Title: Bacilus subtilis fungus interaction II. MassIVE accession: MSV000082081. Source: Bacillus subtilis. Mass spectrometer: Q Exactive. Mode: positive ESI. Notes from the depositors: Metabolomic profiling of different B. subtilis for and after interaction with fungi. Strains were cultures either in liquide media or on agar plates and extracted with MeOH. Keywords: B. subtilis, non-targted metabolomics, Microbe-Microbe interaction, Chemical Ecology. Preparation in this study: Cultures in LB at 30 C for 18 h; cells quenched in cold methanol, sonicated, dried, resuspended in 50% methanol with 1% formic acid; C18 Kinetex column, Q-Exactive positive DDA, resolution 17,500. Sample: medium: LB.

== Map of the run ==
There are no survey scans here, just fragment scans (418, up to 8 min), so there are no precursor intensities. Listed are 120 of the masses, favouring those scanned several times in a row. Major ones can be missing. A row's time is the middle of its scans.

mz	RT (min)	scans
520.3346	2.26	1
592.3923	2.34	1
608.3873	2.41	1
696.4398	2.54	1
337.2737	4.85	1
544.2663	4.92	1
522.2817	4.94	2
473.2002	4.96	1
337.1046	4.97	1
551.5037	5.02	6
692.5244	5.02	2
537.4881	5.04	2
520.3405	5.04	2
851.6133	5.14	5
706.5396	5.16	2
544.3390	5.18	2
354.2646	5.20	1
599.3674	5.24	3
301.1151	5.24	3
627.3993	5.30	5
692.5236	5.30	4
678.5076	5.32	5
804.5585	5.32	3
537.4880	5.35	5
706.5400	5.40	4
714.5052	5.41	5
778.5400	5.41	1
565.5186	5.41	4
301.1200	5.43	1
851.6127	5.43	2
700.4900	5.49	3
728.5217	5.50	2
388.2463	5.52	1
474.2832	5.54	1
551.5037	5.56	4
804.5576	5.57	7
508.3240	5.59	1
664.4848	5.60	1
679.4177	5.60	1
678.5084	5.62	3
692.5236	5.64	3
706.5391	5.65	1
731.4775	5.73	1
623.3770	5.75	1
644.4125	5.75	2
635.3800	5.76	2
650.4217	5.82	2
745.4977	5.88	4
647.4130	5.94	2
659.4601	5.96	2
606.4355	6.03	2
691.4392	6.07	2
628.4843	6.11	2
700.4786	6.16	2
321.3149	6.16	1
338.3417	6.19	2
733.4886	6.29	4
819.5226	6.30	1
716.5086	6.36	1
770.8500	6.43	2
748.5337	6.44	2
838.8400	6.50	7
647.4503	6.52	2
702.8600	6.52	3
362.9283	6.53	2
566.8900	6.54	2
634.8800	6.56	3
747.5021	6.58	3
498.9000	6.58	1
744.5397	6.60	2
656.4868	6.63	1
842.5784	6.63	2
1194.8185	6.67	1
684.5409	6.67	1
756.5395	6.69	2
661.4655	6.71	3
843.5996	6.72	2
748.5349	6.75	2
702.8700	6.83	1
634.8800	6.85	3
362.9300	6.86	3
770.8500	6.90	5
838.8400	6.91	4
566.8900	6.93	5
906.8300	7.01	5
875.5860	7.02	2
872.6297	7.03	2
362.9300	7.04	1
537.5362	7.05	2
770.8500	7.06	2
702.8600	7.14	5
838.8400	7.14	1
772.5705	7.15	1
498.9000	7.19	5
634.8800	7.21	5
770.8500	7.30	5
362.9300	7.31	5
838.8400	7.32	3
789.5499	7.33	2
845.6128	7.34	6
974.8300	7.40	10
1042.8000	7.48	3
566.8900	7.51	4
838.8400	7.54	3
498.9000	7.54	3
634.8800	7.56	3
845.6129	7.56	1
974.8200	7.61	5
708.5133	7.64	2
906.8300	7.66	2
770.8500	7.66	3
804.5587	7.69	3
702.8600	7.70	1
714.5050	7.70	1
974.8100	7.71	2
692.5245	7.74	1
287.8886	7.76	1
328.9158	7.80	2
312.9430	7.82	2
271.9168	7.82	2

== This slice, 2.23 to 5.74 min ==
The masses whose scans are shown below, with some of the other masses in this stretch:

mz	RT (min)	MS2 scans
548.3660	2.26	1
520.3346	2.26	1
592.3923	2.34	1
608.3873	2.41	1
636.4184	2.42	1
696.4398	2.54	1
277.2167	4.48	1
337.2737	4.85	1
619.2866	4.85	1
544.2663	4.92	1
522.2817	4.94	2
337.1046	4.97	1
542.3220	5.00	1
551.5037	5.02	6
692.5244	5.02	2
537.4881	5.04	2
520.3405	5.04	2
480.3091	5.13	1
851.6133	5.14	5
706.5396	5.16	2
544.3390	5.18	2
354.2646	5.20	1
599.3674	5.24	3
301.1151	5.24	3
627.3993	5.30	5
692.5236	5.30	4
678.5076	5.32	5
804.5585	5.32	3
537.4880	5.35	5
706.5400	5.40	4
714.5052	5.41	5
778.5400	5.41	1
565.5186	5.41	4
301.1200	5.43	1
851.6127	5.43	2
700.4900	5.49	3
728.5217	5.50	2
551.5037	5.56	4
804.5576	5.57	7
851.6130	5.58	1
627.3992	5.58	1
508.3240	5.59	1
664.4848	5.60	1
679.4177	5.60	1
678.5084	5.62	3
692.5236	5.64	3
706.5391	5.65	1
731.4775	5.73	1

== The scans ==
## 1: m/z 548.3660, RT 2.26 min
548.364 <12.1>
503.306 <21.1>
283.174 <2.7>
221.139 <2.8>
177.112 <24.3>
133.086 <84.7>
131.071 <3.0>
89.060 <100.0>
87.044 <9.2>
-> Likely formula C24H50O12 ([M+NH4]+, ion C24H54NO12+). Confidence 0.94. Likely class: Organooxygen compounds.
Annotated peaks:
- m/z 87.044 C4H7O2+
- m/z 89.060 C4H9O2+
- m/z 133.086 C6H13O3+
- m/z 177.112 C8H17O4+
- m/z 503.306 C22H47O12+ (C2H7N lost)
- m/z 548.364 C24H54NO12+ precursor
Chance of each structure for C24H50O12 [M+NH4]+:
- CCOCCOCCOCCOCCOCCOCCOCCOCCOCCOCCOCCO (in silico) 13%
- something else 87%

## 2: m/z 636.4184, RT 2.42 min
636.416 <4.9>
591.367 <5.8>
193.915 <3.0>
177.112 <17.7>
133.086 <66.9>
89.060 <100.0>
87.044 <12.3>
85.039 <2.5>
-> Likely formula C28H58O14 ([M+NH4]+, ion C28H62NO14+). Confidence 0.93.
Annotated peaks:
- m/z 87.044 C4H7O2+
- m/z 89.060 C4H9O2+
- m/z 133.086 C6H13O3+
- m/z 177.112 C8H17O4+
- m/z 636.416 C28H62NO14+ precursor
Chance of each structure for C28H58O14 [M+NH4]+:
- CCOCCOCCOCCOCCOCCOCCOCCOCCOCCOCCOCCOCCOCCO 19%
- OCCOCCOCCOCCOCCOCCOCCCCOCCOCCOCCOCCOCCOCCO (in silico) 13%
- something else 68%

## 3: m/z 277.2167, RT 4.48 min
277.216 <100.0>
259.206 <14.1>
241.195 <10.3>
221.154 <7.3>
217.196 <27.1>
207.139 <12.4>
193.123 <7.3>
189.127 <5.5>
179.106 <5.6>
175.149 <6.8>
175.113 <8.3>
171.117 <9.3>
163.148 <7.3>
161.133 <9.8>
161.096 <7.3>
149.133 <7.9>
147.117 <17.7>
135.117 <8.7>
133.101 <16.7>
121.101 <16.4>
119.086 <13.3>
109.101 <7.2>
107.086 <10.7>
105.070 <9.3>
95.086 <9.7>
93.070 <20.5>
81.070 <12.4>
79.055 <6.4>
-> Composition C18H29O2+; not identified further. Confidence 1.00.
Annotated peaks:
- m/z 79.055 C6H7+
- m/z 81.070 C6H9+
- m/z 93.070 C7H9+
- m/z 95.086 C7H11+
- m/z 105.070 C8H9+
- m/z 107.086 C8H11+
- m/z 109.101 C8H13+
- m/z 119.086 C9H11+
- m/z 121.101 C9H13+
- m/z 133.101 C10H13+
- m/z 135.117 C10H15+
- m/z 147.117 C11H15+
- m/z 149.133 C11H17+
- m/z 161.096 C11H13O+
- m/z 161.133 C12H17+
- m/z 163.148 C12H19+
- m/z 175.113 C12H15O+
- m/z 175.149 C13H19+
- m/z 179.106 C11H15O2+ (C7H14 lost)
- m/z 189.127 C13H17O+ (C5H12O lost)
- m/z 193.123 C12H17O2+ (C6H12 lost)
- m/z 207.139 C13H19O2+ (C5H10 lost)
- m/z 217.196 C16H25+ (C2H4O2 lost)
- m/z 221.154 C14H21O2+ (C4H8 lost)
- m/z 241.195 C18H25+ (2 H2O lost)
- m/z 259.206 C18H27O+ (H2O lost)
- m/z 277.216 C18H29O2+ precursor

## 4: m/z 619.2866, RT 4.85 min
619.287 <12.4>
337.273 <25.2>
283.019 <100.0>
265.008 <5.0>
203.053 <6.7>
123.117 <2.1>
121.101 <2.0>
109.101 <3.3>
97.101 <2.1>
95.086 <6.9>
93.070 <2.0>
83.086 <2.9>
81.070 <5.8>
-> [M+Na]+ of LPI 18:2, C27H49O12P. Confidence 0.92.
Annotated peaks:
- m/z 81.070 C6H9+
- m/z 95.086 C7H11+
- m/z 203.053 C6H12NaO6+
- m/z 265.008 C6H11NaO8P+
- m/z 283.019 C6H13NaO9P+
- m/z 619.287 C27H49NaO12P+ precursor

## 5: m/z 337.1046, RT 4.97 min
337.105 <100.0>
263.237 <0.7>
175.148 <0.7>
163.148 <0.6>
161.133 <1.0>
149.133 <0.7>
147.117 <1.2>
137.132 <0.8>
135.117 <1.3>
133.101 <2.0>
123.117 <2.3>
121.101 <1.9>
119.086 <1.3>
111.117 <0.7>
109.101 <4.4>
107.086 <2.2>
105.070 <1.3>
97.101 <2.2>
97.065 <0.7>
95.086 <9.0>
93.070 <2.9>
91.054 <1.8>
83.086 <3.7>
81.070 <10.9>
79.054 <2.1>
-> Likely formula C18H18O5 ([M+Na]+, ion C18H18NaO5+). Confidence 0.74.
Annotated peaks:
- m/z 79.054 C6H7+
- m/z 81.070 C6H9+
- m/z 83.086 C6H11+
- m/z 91.054 C7H7+
- m/z 93.070 C7H9+
- m/z 95.086 C7H11+
- m/z 97.065 C6H9O+
- m/z 97.101 C7H13+
- m/z 105.070 C8H9+
- m/z 107.086 C8H11+
- m/z 109.101 C8H13+
- m/z 119.086 C9H11+
- m/z 121.101 C9H13+
- m/z 133.101 C10H13+
- m/z 135.117 C10H15+
- m/z 147.117 C11H15+
- m/z 337.105 C18H18NaO5+ precursor

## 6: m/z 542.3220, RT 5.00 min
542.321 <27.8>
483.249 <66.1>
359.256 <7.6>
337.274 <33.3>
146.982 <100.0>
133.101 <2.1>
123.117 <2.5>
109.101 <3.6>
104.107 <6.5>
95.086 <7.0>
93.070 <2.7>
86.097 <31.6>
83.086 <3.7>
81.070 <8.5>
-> Likely formula C26H50NO7P ([M+Na]+, ion C26H50NNaO7P+). Confidence 0.98.
Annotated peaks:
- m/z 81.070 C6H9+
- m/z 86.097 C5H12N+
- m/z 95.086 C7H11+
- m/z 104.107 C5H14NO+
- m/z 146.982 C2H5NaO4P+
- m/z 337.274 C21H37O3+
- m/z 359.256 C21H36NaO3+
- m/z 483.249 C23H41NaO7P+ (C3H9N lost)
- m/z 542.321 C26H50NNaO7P+ precursor

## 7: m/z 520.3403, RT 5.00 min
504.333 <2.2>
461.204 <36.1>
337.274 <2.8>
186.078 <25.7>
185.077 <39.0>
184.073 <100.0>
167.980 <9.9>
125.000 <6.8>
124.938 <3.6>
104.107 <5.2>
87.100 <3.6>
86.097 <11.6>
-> Appears at about the same time as scan 6, and together they fit one molecule, C26H50NO7P, as [M+Na]+ there and [M+H]+ here. [M+H]+ of LPC 18:2, C26H50NO7P (rule-based lipid annotation).
Annotated peaks:
- m/z 86.097 C5H12N+
- m/z 104.107 C5H14NO+
- m/z 125.000 C2H6O4P+
- m/z 184.073 C5H15NO4P+

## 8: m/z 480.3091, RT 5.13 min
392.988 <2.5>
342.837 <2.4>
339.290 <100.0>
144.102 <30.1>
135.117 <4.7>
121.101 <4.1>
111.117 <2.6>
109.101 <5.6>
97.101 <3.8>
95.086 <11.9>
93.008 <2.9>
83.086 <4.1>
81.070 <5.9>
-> LPE 18:1, C23H46NO7P, [M+H]+; lysophosphatidylethanolamine by its class-specific fragments.
Annotated peaks:
- m/z 81.070 C6H9+
- m/z 83.086 C6H11+
- m/z 95.086 C7H11+
- m/z 109.101 C8H13+
- m/z 121.101 C9H13+
- m/z 135.117 C10H15+
- m/z 144.102 C7H14NO2+
- m/z 339.290 C21H39O3+

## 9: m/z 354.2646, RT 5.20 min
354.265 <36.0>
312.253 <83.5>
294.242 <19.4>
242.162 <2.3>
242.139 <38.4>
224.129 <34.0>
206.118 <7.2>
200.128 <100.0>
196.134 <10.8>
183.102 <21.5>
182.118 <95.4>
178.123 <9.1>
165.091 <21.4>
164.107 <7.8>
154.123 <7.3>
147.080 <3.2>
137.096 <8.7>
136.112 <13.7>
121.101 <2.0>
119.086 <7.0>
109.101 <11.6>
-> Composition C20H36NO4+; not identified further. Confidence 1.00.
Annotated peaks:
- m/z 109.101 C8H13+
- m/z 119.086 C9H11+
- m/z 136.112 C9H14N+
- m/z 137.096 C9H13O+
- m/z 154.123 C9H16NO+
- m/z 164.107 C10H14NO+
- m/z 165.091 C10H13O2+
- m/z 178.123 C11H16NO+
- m/z 182.118 C10H16NO2+
- m/z 183.102 C10H15O3+
- m/z 196.134 C11H18NO2+
- m/z 200.128 C10H18NO3+
- m/z 224.129 C12H18NO3+
- m/z 242.139 C12H20NO4+
- m/z 294.242 C18H32NO2+ (C2H4O2 lost)
- m/z 312.253 C18H34NO3+ (C2H2O lost)
- m/z 354.265 C20H36NO4+ precursor

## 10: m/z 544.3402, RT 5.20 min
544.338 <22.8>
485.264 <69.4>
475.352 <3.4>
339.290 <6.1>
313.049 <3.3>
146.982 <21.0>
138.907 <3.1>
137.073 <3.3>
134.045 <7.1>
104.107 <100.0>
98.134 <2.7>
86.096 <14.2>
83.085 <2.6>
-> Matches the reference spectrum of LPC 18:1: C26H52NO7P, ion [M+Na]+. Double-bond position and branching are not determined.
Annotated peaks:
- m/z 83.085 C6H11+
- m/z 86.096 C5H12N+
- m/z 104.107 C5H14NO+
- m/z 146.982 C2H5NaO4P+
- m/z 339.290 C21H39O3+
- m/z 485.264 C23H43NaO7P+ (C3H9N lost)
- m/z 544.338 C26H52NNaO7P+ precursor

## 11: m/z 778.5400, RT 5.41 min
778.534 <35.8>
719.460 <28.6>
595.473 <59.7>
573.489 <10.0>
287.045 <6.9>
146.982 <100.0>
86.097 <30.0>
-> Best ion formula, uncertain: C42H78NNaO8P+. Confidence 0.51.
Annotated peaks:
- m/z 86.097 C5H12N+
- m/z 146.982 C2H5NaO4P+
- m/z 573.489 C37H65O4+
- m/z 719.460 C39H69NaO8P+ (C3H9N lost)
- m/z 778.534 C42H78NNaO8P+ precursor

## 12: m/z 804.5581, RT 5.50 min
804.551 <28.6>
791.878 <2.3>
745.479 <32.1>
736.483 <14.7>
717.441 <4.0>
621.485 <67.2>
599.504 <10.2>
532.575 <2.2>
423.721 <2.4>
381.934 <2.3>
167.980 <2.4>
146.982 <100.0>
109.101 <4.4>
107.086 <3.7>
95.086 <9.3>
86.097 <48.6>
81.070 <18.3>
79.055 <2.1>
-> Fragments with one fitting formula: 95.086 C7H11+, 86.097 C5H12N+, 81.070 C6H9+. Often a marker: 86.097 (leucine or isoleucine immonium); isomers are possible.

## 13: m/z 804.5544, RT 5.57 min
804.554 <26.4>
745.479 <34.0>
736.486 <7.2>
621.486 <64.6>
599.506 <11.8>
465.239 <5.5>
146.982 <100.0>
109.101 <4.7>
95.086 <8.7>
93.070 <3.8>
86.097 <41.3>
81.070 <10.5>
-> A weak lead: PC 36:4, C44H80NO8P, [M+Na]+. Confidence 0.50.
Annotated peaks:
- m/z 81.070 C6H9+
- m/z 86.097 C5H12N+
- m/z 95.086 C7H11+
- m/z 109.101 C8H13+
- m/z 146.982 C2H5NaO4P+
- m/z 599.506 C39H67O4+
- m/z 736.486 C39H72NNaO8P+ (C5H8 lost)
- m/z 745.479 C41H71NaO8P+ (C3H9N lost)
- m/z 804.554 C44H80NNaO8P+ precursor

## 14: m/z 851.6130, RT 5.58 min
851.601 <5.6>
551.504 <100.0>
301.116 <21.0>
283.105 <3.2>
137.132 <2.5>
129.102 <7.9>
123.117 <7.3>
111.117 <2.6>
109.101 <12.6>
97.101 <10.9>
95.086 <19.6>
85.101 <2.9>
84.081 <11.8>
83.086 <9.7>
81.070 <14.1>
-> Likely formula C44H87N2O11P ([M+H]+, ion C44H88N2O11P+). Confidence 0.91.
Annotated peaks:
- m/z 81.070 C6H9+
- m/z 83.086 C6H11+
- m/z 84.081 C5H10N+
- m/z 95.086 C7H11+
- m/z 97.101 C7H13+
- m/z 109.101 C8H13+
- m/z 123.117 C9H15+
- m/z 129.102 C6H13N2O+
- m/z 551.504 C35H67O4+
Chance of each structure for C44H87N2O11P [M+H]+:
- CCC(C)CCCCCCCCCCCCC(=O)OCC(COP(=O)(O)OCC(O)COC(=O)C(N)CCCCN)OC(=O)CCCCCCCCCCC(C)CC 29%
- CCCCCCCCCCCCCCCC(=O)OCC(COP(=O)(O)OCC(O)COC(=O)C(N)CCCCN)OC(=O)CCCCCCCCCCCCCCC 17%
- CCCCCCCCCCCCCCCCC(=O)OCC(COP(=O)(O)OCC(O)COC(=O)C(N)CCCCN)OC(=O)CCCCCCCCCCCCCC 13%
- something else 41%

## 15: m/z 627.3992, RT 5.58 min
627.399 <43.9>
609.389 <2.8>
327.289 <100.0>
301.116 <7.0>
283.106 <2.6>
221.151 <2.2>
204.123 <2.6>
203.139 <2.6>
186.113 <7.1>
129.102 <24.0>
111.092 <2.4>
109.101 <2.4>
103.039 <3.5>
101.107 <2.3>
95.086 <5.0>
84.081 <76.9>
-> Fragments with one fitting formula: 84.081 C5H10N+. Often a marker: 84.081 (lysine or pipecolate immonium); isomers are possible. Candidate ion formulas, none certain: C29H60N2O10P+ 0.31; C34H56N2NaO7+ 0.11; C36H55N2O7+ 0.10.

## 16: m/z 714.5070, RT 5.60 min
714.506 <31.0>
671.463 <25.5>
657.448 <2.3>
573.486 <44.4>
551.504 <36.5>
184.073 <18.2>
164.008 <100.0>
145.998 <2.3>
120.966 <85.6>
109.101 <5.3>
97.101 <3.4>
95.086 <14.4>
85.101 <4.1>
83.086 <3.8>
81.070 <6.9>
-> Composition C37H74NNaO8P+; not identified further. Confidence 0.98.
Annotated peaks:
- m/z 81.070 C6H9+
- m/z 85.101 C6H13+
- m/z 95.086 C7H11+
- m/z 109.101 C8H13+
- m/z 164.008 C2H8NNaO4P+
- m/z 573.486 C35H66NaO4+
- m/z 671.463 C35H69NaO8P+ (C2H5N lost)
- m/z 714.506 C37H74NNaO8P+ precursor

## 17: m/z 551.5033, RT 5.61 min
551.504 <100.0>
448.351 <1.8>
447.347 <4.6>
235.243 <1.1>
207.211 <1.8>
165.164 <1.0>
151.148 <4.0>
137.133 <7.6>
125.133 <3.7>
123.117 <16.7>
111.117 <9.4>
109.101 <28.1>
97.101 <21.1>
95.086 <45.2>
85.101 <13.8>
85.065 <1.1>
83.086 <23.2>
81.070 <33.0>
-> Best ion formula, uncertain: C35H67O4+. Confidence 0.70.
Annotated peaks:
- m/z 81.070 C6H9+
- m/z 83.086 C6H11+
- m/z 85.101 C6H13+
- m/z 95.086 C7H11+
- m/z 97.101 C7H13+
- m/z 109.101 C8H13+
- m/z 111.117 C8H15+
- m/z 123.117 C9H15+
- m/z 125.133 C9H17+
- m/z 137.133 C10H17+
- m/z 151.148 C11H19+
- m/z 551.504 C35H67O4+ precursor

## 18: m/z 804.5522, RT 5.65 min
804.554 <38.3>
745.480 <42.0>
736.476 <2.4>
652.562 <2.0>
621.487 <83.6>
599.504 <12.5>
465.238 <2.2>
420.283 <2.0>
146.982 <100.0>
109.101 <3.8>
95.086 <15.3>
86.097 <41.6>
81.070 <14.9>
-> A weak lead: PC 36:4, C44H80NO8P, [M+Na]+. Confidence 0.50.
Annotated peaks:
- m/z 81.070 C6H9+
- m/z 86.097 C5H12N+
- m/z 95.086 C7H11+
- m/z 146.982 C2H5NaO4P+
- m/z 745.480 C41H71NaO8P+ (C3H9N lost)
- m/z 804.554 C44H80NNaO8P+ precursor

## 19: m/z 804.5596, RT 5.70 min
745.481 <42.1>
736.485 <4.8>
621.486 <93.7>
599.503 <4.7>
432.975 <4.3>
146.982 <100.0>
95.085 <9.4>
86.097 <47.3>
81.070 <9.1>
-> Fragments with one fitting formula: 95.085 C7H11+, 86.097 C5H12N+, 81.070 C6H9+. Often a marker: 86.097 (leucine or isoleucine immonium); isomers are possible.

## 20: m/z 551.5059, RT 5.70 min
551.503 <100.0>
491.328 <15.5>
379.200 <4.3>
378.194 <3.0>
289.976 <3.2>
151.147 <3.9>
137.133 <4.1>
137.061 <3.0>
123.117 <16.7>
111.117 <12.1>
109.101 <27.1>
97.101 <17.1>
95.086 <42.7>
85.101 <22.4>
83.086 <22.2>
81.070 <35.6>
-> Best ion formula, uncertain: C35H67O4+.
Annotated peaks:
- m/z 81.070 C6H9+
- m/z 83.086 C6H11+
- m/z 85.101 C6H13+
- m/z 95.086 C7H11+
- m/z 97.101 C7H13+
- m/z 109.101 C8H13+
- m/z 111.117 C8H15+
- m/z 123.117 C9H15+
- m/z 137.061 C8H9O2+
- m/z 137.133 C10H17+
- m/z 551.503 C35H67O4+ precursor

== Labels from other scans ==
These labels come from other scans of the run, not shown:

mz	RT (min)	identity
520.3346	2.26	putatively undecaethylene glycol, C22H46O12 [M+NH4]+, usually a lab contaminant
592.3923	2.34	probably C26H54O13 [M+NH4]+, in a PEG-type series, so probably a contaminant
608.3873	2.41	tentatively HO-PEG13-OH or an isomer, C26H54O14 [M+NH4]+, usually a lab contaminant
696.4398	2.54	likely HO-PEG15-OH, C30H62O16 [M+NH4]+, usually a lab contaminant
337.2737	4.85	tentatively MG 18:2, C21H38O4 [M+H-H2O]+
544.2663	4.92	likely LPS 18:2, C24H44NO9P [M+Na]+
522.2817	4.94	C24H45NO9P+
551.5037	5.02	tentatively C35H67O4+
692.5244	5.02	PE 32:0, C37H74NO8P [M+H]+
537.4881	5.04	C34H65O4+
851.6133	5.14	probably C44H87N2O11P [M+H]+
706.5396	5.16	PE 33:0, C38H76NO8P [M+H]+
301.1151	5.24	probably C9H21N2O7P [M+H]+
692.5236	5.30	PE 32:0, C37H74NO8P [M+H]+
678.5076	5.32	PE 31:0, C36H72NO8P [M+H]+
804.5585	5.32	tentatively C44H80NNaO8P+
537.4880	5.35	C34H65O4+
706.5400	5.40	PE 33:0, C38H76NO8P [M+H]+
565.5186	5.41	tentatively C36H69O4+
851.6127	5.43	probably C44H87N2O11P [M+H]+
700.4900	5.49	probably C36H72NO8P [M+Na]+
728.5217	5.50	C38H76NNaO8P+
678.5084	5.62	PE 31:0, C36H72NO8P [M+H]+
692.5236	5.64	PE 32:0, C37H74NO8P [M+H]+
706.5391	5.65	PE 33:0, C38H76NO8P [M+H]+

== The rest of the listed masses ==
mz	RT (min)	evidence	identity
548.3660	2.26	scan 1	probably C24H50O12 [M+NH4]+, in a PEG-type series, so probably a contaminant
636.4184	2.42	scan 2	probably C28H58O14 [M+NH4]+, in a PEG-type series, so probably a contaminant
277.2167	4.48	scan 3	C18H29O2+
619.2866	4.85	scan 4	LPI 18:2, C27H49O12P [M+Na]+
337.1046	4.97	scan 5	probably C18H18O5 [M+Na]+
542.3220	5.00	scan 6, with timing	probably [M+Na]+ of the molecule that gives 520.3405 (LPC 18:2)
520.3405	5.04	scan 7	LPC 18:2, C26H50NO7P [M+H]+
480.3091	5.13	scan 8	LPE 18:1, C23H46NO7P [M+H]+
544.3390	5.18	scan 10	putatively LPC 18:1, C26H52NO7P [M+Na]+
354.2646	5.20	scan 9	C20H36NO4+
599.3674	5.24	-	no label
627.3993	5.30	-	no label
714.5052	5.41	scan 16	C37H74NNaO8P+
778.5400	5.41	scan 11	tentatively C42H78NNaO8P+
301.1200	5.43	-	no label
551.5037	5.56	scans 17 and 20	tentatively C35H67O4+
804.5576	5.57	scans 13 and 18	tentatively PC 36:4, C44H80NO8P [M+Na]+
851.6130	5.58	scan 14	probably C44H87N2O11P [M+H]+
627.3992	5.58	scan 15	no label
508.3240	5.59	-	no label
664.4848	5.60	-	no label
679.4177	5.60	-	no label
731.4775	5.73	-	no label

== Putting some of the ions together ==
- At 5.04 min, 2 masses probably come from one molecule, LPC 18:2 (C26H50NO7P): 520.3405 [M+H]+ and 542.3220 [M+Na]+.